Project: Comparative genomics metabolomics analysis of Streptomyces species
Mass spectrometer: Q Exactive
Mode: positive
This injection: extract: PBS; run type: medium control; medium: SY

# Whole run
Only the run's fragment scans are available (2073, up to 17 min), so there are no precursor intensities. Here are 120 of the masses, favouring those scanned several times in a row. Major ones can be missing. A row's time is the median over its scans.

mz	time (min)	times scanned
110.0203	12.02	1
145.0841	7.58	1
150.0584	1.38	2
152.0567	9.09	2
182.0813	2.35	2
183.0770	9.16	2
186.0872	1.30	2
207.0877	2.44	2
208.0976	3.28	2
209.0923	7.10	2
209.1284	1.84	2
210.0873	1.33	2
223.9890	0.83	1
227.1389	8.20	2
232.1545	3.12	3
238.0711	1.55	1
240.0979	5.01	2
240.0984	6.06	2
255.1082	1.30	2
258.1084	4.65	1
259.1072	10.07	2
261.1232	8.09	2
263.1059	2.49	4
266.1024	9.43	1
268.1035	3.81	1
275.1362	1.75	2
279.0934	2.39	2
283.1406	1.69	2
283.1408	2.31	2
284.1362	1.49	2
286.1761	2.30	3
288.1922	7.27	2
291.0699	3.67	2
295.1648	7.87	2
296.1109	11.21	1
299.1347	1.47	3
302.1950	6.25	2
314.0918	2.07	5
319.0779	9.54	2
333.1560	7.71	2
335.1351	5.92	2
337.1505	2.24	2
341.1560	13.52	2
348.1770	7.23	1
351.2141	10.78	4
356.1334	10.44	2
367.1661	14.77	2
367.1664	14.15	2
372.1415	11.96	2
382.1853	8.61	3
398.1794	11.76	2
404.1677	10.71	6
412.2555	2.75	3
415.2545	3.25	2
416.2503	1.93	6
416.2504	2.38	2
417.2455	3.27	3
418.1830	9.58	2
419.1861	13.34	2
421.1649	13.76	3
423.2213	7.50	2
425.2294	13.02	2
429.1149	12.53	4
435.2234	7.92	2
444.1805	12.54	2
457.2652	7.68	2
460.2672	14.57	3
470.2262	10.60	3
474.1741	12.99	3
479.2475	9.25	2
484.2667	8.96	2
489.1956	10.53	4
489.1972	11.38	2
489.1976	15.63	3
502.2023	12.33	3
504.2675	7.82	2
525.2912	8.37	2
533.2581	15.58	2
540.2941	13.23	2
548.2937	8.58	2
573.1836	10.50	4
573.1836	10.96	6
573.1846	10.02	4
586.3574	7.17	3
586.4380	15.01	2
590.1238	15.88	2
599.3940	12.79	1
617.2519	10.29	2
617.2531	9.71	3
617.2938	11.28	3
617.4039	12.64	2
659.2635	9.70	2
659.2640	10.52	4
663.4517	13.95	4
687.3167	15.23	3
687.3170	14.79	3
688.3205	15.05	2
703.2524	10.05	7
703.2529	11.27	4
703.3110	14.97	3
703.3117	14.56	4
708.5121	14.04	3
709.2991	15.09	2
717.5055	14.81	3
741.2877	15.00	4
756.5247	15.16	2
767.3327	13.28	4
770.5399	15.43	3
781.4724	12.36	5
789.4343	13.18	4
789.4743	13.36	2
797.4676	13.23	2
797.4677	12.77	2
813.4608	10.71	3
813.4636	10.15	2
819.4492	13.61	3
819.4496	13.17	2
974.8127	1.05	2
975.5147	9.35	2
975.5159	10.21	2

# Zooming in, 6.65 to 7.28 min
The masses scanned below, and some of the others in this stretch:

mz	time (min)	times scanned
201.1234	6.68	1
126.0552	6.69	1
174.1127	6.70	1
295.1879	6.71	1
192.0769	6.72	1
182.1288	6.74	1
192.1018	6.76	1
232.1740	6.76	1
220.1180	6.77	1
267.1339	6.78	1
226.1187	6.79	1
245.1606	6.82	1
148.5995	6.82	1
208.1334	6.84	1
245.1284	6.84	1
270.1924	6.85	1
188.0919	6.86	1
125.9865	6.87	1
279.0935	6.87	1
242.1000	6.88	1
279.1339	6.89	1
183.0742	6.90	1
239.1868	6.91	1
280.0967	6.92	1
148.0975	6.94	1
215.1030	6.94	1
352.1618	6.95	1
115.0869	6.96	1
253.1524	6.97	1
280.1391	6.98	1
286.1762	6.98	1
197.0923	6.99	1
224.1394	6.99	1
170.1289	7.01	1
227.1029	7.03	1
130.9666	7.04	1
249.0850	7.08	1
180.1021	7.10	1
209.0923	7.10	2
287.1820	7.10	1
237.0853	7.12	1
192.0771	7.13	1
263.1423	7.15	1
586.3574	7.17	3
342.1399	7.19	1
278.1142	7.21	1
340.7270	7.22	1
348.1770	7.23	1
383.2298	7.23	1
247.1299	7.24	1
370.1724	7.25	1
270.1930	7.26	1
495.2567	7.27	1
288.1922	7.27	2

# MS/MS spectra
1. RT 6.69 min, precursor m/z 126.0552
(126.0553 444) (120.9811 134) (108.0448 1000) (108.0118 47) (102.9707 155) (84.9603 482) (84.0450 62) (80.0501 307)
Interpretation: Likely formula C6H7NO2 ([M+H]+, ion C6H8NO2+). Likely class: Phenols.
Peak formulas, by exact mass: 80.0501 = C5H6N+; 84.0450 = C4H6NO+; 108.0448 = C6H6NO+; 126.0553 = precursor
Chance of each structure for C6H7NO2 [M+H]+: 4-aminobenzene-1,3-diol, Nc1ccc(O)cc1O: 13%; 4-Aminocatechol, Nc1ccc(O)c(O)c1: 12%; 3-aminobenzene-1,2-diol, Nc1cccc(O)c1O: 7%; 2-aminobenzene-1,3-diol, Nc1c(O)cccc1O: 5%; aminohydroquinone, Nc1cc(O)ccc1O: 4%; other: 59%

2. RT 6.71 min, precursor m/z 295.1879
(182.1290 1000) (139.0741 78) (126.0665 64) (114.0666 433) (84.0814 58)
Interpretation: Small ions: 126.0665 C5H8N3O+, 114.0666 C4H8N3O+, 84.0814 C5H10N+. Tentative formulas, best first: C13H23N6O2+ 0.29. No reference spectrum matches.

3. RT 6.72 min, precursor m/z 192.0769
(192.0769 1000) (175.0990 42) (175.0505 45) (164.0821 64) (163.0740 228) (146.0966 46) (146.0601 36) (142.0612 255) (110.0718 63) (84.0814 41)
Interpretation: Best ion formula, uncertain: C9H10N3O2+.
Peak formulas, by exact mass: 110.0718 = C5H8N3+; 142.0612 = C5H8N3O2+; 163.0740 = C8H9N3O+•; 164.0821 = C8H10N3O+; 175.0505 = C9H7N2O2+; 192.0769 = precursor

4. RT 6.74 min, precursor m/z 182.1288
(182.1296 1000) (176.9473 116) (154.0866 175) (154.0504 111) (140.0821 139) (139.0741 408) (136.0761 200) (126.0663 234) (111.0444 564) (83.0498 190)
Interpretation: Likely formula C9H15N3O ([M+H]+, ion C9H16N3O+).
Peak formulas, by exact mass: 83.0498 = C5H7O+; 126.0663 = C5H8N3O+; 136.0761 = C8H10NO+; 139.0741 = C6H9N3O+•; 140.0821 = C6H10N3O+; 182.1296 = precursor

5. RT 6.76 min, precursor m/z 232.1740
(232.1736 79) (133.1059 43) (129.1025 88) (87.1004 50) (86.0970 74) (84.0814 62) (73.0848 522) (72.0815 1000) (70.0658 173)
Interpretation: Likely formula C11H22N2O3 ([M+H]+, ion C11H23N2O3+). Likely class: Carboxylic acids and derivatives. What was isolated is the M+1 isotope of that ion.

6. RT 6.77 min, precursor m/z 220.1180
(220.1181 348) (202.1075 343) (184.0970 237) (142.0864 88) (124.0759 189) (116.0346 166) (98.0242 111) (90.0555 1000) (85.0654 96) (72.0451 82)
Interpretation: C9H17NO5, seen as [M+H]+. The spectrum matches pantothenic acid, CC(C)(CO)C(O)C(=O)NCCC(=O)O (MSI level 2). (Organic oxygen compounds / Organooxygen compounds).
Peak formulas, by exact mass: 72.0451 = C3H6NO+; 85.0654 = C5H9O+; 90.0555 = C3H8NO2+; 98.0242 = C4H4NO2+; 116.0346 = C4H6NO3+ (*C(=O)NCCC(=O)O); 124.0759 = C7H10NO+; 142.0864 = C7H12NO2+; 184.0970 = C9H14NO3+; 202.1075 = C9H16NO4+; 220.1181 = precursor

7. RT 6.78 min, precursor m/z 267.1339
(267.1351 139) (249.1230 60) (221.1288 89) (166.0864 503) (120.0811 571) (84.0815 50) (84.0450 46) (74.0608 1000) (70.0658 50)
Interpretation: Neutral formula C13H18N2O4 ([M+H]+); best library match H-Thr-Phe-OH, SMILES C(C)(O)C(N)C(=O)NC(Cc1ccccc1)C(=O)O.
Peak formulas, by exact mass: 70.0658 = C4H8N+; 74.0608 = C3H8NO+; 84.0450 = C4H6NO+; 84.0815 = C5H10N+; 120.0811 = C8H10N+ phenylalanine immonium; 166.0864 = C9H12NO2+ (*NC(Cc1ccccc1)C(=O)O); 221.1288 = C12H17N2O2+; 249.1230 = C13H17N2O3+; 267.1351 = precursor

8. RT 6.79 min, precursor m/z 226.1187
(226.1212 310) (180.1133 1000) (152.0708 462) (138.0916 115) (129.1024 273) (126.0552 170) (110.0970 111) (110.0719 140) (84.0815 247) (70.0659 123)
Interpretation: Likely formula C10H15N3O3 ([M+H]+, ion C10H16N3O3+).
Peak formulas, by exact mass: 70.0659 = C4H8N+; 84.0815 = C5H10N+; 110.0719 = C5H8N3+; 110.0970 = C7H12N+; 126.0552 = C6H8NO2+; 129.1024 = C6H13N2O+; 138.0916 = C8H12NO+; 152.0708 = C8H10NO2+; 180.1133 = C9H14N3O+; 226.1212 = precursor

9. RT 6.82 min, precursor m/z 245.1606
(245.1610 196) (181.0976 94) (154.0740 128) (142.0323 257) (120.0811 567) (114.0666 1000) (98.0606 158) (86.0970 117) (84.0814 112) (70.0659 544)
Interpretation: Likely formula C10H20N4O3 ([M+H]+, ion C10H21N4O3+). A better scan would help confirm this.
Peak formulas, by exact mass: 70.0659 = C4H8N+; 84.0814 = C5H10N+; 86.0970 = C5H12N+; 98.0606 = C5H8NO+; 114.0666 = C4H8N3O+; 120.0811 = C8H10N+; 154.0740 = C7H10N2O2+•; 181.0976 = C9H13N2O2+; 245.1610 = precursor

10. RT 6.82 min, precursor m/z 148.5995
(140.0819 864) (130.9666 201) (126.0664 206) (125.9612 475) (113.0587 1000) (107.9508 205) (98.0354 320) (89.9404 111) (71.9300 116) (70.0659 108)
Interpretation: No formula scored well. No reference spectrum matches.

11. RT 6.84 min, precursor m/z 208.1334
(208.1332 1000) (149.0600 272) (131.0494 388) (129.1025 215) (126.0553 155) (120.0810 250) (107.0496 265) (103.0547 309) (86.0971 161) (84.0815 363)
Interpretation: Composition C12H18NO2+; not identified further.
Peak formulas, by exact mass: 84.0815 = C5H10N+; 86.0971 = C5H12N+; 103.0547 = C8H7+; 107.0496 = C7H7O+; 120.0810 = C8H10N+; 126.0553 = C6H8NO2+; 131.0494 = C9H7O+; 149.0600 = C9H9O2+; 208.1332 = precursor

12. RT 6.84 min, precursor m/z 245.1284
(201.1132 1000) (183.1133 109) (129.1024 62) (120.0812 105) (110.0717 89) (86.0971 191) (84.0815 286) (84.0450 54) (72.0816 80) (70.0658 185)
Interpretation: Best ion formula, uncertain: C14H17N2O2+.

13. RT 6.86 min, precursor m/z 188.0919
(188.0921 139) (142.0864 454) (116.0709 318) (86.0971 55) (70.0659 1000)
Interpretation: Likely formula C8H13NO4 ([M+H]+, ion C8H14NO4+). Likely class: Carboxylic acids and derivatives.
Peak formulas, by exact mass: 70.0659 = C4H8N+; 86.0971 = C5H12N+; 116.0709 = C5H10NO2+; 142.0864 = C7H12NO2+; 188.0921 = precursor
Chance of each structure for C8H13NO4 [M+H]+: 3-hydroxypropionyl proline, O=C(O)C1CCCN1C(=O)CCO (in silico): 12%; other: 88%

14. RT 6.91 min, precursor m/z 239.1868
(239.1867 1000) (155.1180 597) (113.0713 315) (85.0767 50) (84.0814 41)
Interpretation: Best ion formula, uncertain: C12H23N4O+.
Peak formulas, by exact mass: 84.0814 = C5H10N+; 85.0767 = C4H9N2+; 113.0713 = C5H9N2O+; 155.1180 = C8H15N2O+; 239.1867 = precursor

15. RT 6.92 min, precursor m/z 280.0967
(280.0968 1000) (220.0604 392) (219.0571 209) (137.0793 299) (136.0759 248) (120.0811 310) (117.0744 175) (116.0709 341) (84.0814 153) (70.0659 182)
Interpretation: Small ions: 116.0709 C5H10NO2+, 84.0814 C5H10N+, 70.0659 C4H8N+. Often a marker: 84.0814 (lysine or pipecolate immonium), 70.0659 (proline immonium); isomers are possible. No formula scored well. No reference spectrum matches.

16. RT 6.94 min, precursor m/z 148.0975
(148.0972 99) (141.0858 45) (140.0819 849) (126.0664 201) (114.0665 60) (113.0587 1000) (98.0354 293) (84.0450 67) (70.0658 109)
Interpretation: Small ions: 70.0658 C4H8N+. No formula scored well. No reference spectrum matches.

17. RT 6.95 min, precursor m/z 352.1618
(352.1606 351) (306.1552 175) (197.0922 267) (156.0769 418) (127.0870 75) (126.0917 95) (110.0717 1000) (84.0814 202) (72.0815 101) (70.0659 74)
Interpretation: Best ion formula, uncertain: C15H22N5O5+.
Peak formulas, by exact mass: 70.0659 = C4H8N+; 72.0815 = C4H10N+; 84.0814 = C5H10N+; 110.0717 = C5H8N3+; 126.0917 = C7H12NO+; 127.0870 = C6H11N2O+; 156.0769 = C6H10N3O2+; 197.0922 = C9H13N2O3+; 352.1606 = precursor

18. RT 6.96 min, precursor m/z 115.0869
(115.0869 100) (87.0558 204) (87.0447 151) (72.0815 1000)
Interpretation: Composition C5H11N2O+; not identified further.
Peak formulas, by exact mass: 72.0815 = C4H10N+; 87.0558 = C3H7N2O+; 115.0869 = precursor

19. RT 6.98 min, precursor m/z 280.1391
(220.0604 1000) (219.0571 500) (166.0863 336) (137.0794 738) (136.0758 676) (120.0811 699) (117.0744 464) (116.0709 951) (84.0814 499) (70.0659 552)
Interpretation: Small ions: 116.0709 C5H10NO2+, 84.0814 C5H10N+, 70.0659 C4H8N+. Often a marker: 84.0814 (lysine or pipecolate immonium), 70.0659 (proline immonium); isomers are possible. No formula scored well. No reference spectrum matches.

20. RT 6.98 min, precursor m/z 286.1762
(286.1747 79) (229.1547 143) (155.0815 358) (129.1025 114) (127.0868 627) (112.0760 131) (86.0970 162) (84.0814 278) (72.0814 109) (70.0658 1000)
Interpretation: Likely formula C13H23N3O4 ([M+H]+, ion C13H24N3O4+).
Peak formulas, by exact mass: 70.0658 = C4H8N+; 72.0814 = C4H10N+; 84.0814 = C5H10N+; 86.0970 = C5H12N+; 112.0760 = C6H10NO+; 127.0868 = C6H11N2O+; 129.1025 = C6H13N2O+; 155.0815 = C7H11N2O2+; 229.1547 = C11H21N2O3+; 286.1747 = precursor
Chance of each structure for C13H23N3O4 [M+H]+: Gly-Pro-Ile, CCC(C)C(NC(=O)C1CCCN1C(=O)CN)C(=O)O: 16%; Gly-Pro-Leu, CC(C)CC(NC(=O)C1CCCN1C(=O)CN)C(=O)O: 10%; other: 74%

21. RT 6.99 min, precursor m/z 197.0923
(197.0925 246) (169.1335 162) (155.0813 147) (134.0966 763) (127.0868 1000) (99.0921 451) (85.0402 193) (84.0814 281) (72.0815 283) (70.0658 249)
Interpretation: Composition C9H13N2O3+; not identified further. Another ion of the same compound would help confirm this.
Peak formulas, by exact mass: 70.0658 = C4H8N+; 72.0815 = C4H10N+; 84.0814 = C5H10N+; 85.0402 = C3H5N2O+; 99.0921 = C5H11N2+; 127.0868 = C6H11N2O+; 155.0813 = C7H11N2O2+; 197.0925 = precursor

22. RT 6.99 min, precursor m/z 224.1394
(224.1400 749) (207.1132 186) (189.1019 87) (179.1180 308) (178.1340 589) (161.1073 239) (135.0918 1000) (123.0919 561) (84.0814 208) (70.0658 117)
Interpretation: Likely formula C11H17N3O2 ([M+H]+, ion C11H18N3O2+). Likely class: Carboxylic acids and derivatives.
Peak formulas, by exact mass: 70.0658 = C4H8N+; 84.0814 = C5H10N+; 123.0919 = C7H11N2+; 135.0918 = C8H11N2+; 161.1073 = C10H13N2+; 178.1340 = C10H16N3+; 179.1180 = C10H15N2O+; 189.1019 = C11H13N2O+; 207.1132 = C11H15N2O2+; 224.1400 = precursor

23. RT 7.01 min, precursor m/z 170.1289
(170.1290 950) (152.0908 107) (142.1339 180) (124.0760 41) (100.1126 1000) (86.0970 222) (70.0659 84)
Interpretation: Likely formula C8H15N3O ([M+H]+, ion C8H16N3O+).
Peak formulas, by exact mass: 70.0659 = C4H8N+; 86.0970 = C5H12N+; 100.1126 = C6H14N+; 124.0760 = C7H10NO+; 142.1339 = C7H16N3+; 170.1290 = precursor

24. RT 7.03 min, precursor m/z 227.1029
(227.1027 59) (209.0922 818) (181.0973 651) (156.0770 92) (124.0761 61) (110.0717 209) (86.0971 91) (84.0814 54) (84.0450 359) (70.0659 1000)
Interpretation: Likely formula C10H14N2O4 ([M+H]+, ion C10H15N2O4+).
Peak formulas, by exact mass: 70.0659 = C4H8N+; 84.0450 = C4H6NO+; 84.0814 = C5H10N+; 86.0971 = C5H12N+; 124.0761 = C7H10NO+; 181.0973 = C9H13N2O2+; 209.0922 = C10H13N2O3+; 227.1027 = precursor
Chance of each structure for C10H14N2O4 [M+H]+: Cyclo(Pro-Glu), O=C(O)CCC1NC(=O)C2CCCN2C1=O: 57%; CC(C(=O)O)N1CC(=O)N2CCCC2C1=O: 4%; other: 39%

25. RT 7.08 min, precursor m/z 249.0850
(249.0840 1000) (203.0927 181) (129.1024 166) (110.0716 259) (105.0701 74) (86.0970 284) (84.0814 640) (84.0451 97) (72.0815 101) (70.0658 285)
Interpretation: Appears at about the same time as scan 24, and the two masses fit one molecule, C10H14N2O4, as [M+H]+ there and [M+Na]+ here. Tentatively Cyclo(Pro-Glu), O=C(O)CCC1NC(=O)C2CCCN2C1=O or a related isomer (C10H14N2O4, [M+Na]+). Likely class: Carboxylic acids and derivatives. Another ion of the same compound would help confirm this.
Peak formulas, by exact mass: 70.0658 = C4H8N+; 72.0815 = C4H10N+; 84.0451 = C4H6NO+; 84.0814 = C5H10N+; 86.0970 = C5H12N+; 105.0701 = C8H9+; 129.1024 = C6H13N2O+; 249.0840 = precursor

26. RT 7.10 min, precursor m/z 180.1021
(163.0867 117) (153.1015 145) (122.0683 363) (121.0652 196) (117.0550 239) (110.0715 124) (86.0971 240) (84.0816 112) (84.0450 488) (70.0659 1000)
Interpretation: Composition C10H14NO2+; not identified further.
Peak formulas, by exact mass: 70.0659 = C4H8N+; 84.0450 = C4H6NO+; 84.0816 = C5H10N+; 121.0652 = C8H9O+

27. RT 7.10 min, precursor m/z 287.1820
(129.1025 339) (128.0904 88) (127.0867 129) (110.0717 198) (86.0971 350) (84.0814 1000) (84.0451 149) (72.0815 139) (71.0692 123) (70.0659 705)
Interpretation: Small ions: 110.0717 C5H8N3+, 86.0971 C5H12N+, 84.0814 C5H10N+, 84.0451 C4H6NO+, 72.0815 C4H10N+, 70.0659 C4H8N+. Often a marker: 110.0717 (histidine immonium), 84.0814 (lysine or pipecolate immonium), 70.0659 (proline immonium); isomers are possible. No formula scored well. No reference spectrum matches. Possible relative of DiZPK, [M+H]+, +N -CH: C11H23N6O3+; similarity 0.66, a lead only.

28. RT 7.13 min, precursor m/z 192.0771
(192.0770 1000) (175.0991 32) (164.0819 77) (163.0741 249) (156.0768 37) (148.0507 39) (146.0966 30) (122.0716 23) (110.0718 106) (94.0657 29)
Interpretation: Best ion formula, uncertain: C9H10N3O2+.
Peak formulas, by exact mass: 94.0657 = C6H8N+; 110.0718 = C5H8N3+; 122.0716 = C6H8N3+; 148.0507 = C7H6N3O+; 163.0741 = C8H9N3O+•; 164.0819 = C8H10N3O+; 192.0770 = precursor

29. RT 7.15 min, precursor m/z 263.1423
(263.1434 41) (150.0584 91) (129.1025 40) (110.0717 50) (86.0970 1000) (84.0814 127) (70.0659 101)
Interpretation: Tentatively Leu-met, CSCCC(NC(=O)C(N)CC(C)C)C(=O)O or a related isomer (C11H22N2O3S, [M+H]+). Likely class: Carboxylic acids and derivatives. A better scan would help confirm this.
Peak formulas, by exact mass: 70.0659 = C4H8N+; 84.0814 = C5H10N+; 86.0970 = C5H12N+; 129.1025 = C6H13N2O+; 150.0584 = C5H12NO2S+; 263.1434 = precursor

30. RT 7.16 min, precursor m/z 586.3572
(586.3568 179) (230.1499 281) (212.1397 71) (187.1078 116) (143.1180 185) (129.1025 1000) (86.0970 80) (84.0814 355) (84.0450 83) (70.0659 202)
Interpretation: Small ions: 143.1180 C7H15N2O+, 129.1025 C6H13N2O+, 86.0970 C5H12N+, 84.0814 C5H10N+, 84.0450 C4H6NO+, 70.0659 C4H8N+. Often a marker: 84.0814 (lysine or pipecolate immonium), 70.0659 (proline immonium); isomers are possible. No formula scored well. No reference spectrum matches.

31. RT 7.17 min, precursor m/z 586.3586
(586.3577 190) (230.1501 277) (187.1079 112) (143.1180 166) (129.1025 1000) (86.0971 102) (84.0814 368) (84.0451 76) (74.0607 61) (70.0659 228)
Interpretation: Small ions: 143.1180 C7H15N2O+, 129.1025 C6H13N2O+, 86.0971 C5H12N+, 84.0814 C5H10N+, 84.0451 C4H6NO+, 74.0607 C3H8NO+, 70.0659 C4H8N+. Often a marker: 84.0814 (lysine or pipecolate immonium), 70.0659 (proline immonium); isomers are possible. No formula scored well. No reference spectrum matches.

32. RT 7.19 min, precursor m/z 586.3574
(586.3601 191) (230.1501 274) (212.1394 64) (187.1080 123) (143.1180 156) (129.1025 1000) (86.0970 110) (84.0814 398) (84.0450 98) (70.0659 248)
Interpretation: Small ions: 143.1180 C7H15N2O+, 129.1025 C6H13N2O+, 86.0970 C5H12N+, 84.0814 C5H10N+, 84.0450 C4H6NO+, 70.0659 C4H8N+. Often a marker: 84.0814 (lysine or pipecolate immonium), 70.0659 (proline immonium); isomers are possible. No formula scored well. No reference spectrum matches.

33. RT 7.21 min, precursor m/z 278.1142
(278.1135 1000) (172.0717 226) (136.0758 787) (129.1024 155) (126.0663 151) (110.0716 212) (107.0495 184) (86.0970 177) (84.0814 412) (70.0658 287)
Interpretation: Small ions: 172.0717 C6H10N3O3+, 136.0758 C8H10NO+, 129.1024 C6H13N2O+, 126.0663 C5H8N3O+, 110.0716 C5H8N3+, 107.0495 C7H7O+, 86.0970 C5H12N+, 84.0814 C5H10N+, 70.0658 C4H8N+. Often a marker: 136.0758 (tyrosine immonium), 110.0716 (histidine immonium), 86.0970 (leucine or isoleucine immonium); isomers are possible. Tentative formulas, best first: C13H16N3O4+ 0.48. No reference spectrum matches.

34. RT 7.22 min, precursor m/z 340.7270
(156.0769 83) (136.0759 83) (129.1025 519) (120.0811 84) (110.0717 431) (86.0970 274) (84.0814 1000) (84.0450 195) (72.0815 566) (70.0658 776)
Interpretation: Small ions: 136.0759 C8H10NO+, 129.1025 C6H13N2O+, 120.0811 C8H10N+, 110.0717 C5H8N3+, 86.0970 C5H12N+, 84.0814 C5H10N+, 84.0450 C4H6NO+, 72.0815 C4H10N+, 70.0658 C4H8N+. Often a marker: 110.0717 (histidine immonium), 86.0970 (leucine or isoleucine immonium), 84.0814 (lysine or pipecolate immonium); isomers are possible. No formula scored well. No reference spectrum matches.

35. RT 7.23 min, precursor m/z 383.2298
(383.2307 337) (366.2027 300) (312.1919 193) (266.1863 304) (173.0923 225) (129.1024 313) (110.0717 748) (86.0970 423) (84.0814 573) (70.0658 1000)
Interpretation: Tentative formulas, best first: C18H31N4O5+ 0.74. If right, neutral C18H30N4O5, [M+H]+. If C18H31N4O5+: fragments: 366.2027 C18H28N3O5+, 312.1919 C15H26N3O4+, 266.1863 C14H24N3O2+, 173.0923 C7H13N2O3+, 129.1024 C6H13N2O+, 110.0717 C5H8N3+, 86.0970 C5H12N+, 84.0814 C5H10N+, 70.0658 C4H8N+. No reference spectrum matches.

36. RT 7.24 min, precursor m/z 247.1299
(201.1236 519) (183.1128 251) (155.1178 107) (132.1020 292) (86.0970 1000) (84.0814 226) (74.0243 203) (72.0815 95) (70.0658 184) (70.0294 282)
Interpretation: Likely formula C10H18N2O5 ([M+H]+, ion C10H19N2O5+).
Peak formulas, by exact mass: 70.0294 = C3H4NO+; 70.0658 = C4H8N+; 72.0815 = C4H10N+; 74.0243 = C2H4NO2+; 84.0814 = C5H10N+; 86.0970 = C5H12N+; 132.1020 = C6H14NO2+; 155.1178 = C8H15N2O+; 183.1128 = C9H15N2O2+; 201.1236 = C9H17N2O3+
Chance of each structure for C10H18N2O5 [M+H]+: beta-Aspartylleucine, CC(C)CC(NC(=O)CC(N)C(=O)O)C(=O)O: 35%; Asp-Ile, CCC(C)C(NC(=O)C(N)CC(=O)O)C(=O)O: 3%; other: 62%

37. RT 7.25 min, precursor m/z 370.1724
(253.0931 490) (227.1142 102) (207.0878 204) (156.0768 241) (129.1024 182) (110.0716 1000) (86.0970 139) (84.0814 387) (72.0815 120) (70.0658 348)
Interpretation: Best ion formula, uncertain: C15H24N5O6+.
Peak formulas, by exact mass: 70.0658 = C4H8N+; 72.0815 = C4H10N+; 84.0814 = C5H10N+; 86.0970 = C5H12N+; 110.0716 = C5H8N3+; 129.1024 = C6H13N2O+; 156.0768 = C6H10N3O2+; 207.0878 = C9H11N4O2+; 227.1142 = C9H15N4O3+; 253.0931 = C10H13N4O4+

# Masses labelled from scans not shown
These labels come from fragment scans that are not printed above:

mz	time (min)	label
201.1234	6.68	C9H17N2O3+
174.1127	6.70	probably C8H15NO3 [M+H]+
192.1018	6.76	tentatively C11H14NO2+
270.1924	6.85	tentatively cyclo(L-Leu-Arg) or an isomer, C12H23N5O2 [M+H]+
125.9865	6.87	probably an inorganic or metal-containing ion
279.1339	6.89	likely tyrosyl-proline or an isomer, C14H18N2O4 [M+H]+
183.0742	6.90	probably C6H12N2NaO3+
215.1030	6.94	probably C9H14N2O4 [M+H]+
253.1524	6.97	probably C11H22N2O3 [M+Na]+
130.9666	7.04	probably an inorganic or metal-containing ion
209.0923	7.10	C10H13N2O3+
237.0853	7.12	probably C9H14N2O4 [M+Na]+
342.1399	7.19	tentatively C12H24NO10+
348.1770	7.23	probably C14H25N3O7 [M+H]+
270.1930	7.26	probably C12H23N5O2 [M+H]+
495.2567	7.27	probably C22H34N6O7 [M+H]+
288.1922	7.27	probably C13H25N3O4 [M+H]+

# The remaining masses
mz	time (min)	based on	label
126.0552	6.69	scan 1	probably C6H7NO2 [M+H]+
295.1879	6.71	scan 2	no label
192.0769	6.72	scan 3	tentatively C9H10N3O2+
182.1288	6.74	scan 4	probably C9H15N3O [M+H]+
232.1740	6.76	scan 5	perhaps an isotope peak of C11H23N2O3+
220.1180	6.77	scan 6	putatively pantothenic acid, C9H17NO5 [M+H]+
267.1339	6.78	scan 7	putatively H-Thr-Phe-OH, C13H18N2O4 [M+H]+
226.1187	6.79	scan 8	probably C10H15N3O3 [M+H]+
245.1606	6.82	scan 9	probably C10H20N4O3 [M+H]+
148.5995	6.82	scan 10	no label
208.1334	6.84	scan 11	C12H18NO2+
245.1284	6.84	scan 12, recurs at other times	tentatively C14H17N2O2+ (perhaps background, or a peak's tail)
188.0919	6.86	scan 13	probably C8H13NO4 [M+H]+
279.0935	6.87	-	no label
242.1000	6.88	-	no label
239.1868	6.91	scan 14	tentatively C12H23N4O+
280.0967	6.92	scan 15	no label
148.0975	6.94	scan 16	no label
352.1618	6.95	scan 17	tentatively C15H22N5O5+
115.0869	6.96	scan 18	C5H11N2O+
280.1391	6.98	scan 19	no label
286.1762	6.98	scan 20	probably C13H23N3O4 [M+H]+
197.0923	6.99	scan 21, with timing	probably [M+H-H2O]+ of the molecule that gives 215.1030 (C9H14N2O4)
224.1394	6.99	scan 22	probably C11H17N3O2 [M+H]+
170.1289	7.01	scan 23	probably C8H15N3O [M+H]+
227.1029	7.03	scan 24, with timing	probably [M+H]+ of the molecule that gives 249.0850 (tentatively Cyclo(Pro-Glu) or an isomer)
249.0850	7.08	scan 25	tentatively Cyclo(Pro-Glu) or an isomer, C10H14N2O4 [M+Na]+
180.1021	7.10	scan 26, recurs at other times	C10H14NO2+ (perhaps background, or a peak's tail)
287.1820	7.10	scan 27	no label
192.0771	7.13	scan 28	tentatively C9H10N3O2+
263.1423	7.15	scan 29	tentatively Leu-met or an isomer, C11H22N2O3S [M+H]+
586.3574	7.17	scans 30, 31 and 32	no label
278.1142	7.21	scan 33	no label
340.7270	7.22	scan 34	no label
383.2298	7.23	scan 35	no label
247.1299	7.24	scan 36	probably C10H18N2O5 [M+H]+
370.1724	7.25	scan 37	tentatively C15H24N5O6+

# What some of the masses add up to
- At 6.94 min, 2 masses probably come from one molecule, C9H14N2O4: 215.1030 [M+H]+ and 197.0923 [M+H-H2O]+.
- At 7.08 min, 2 masses probably come from one molecule, tentatively Cyclo(Pro-Glu) or an isomer (C10H14N2O4): 249.0850 [M+Na]+ and 227.1029 [M+H]+.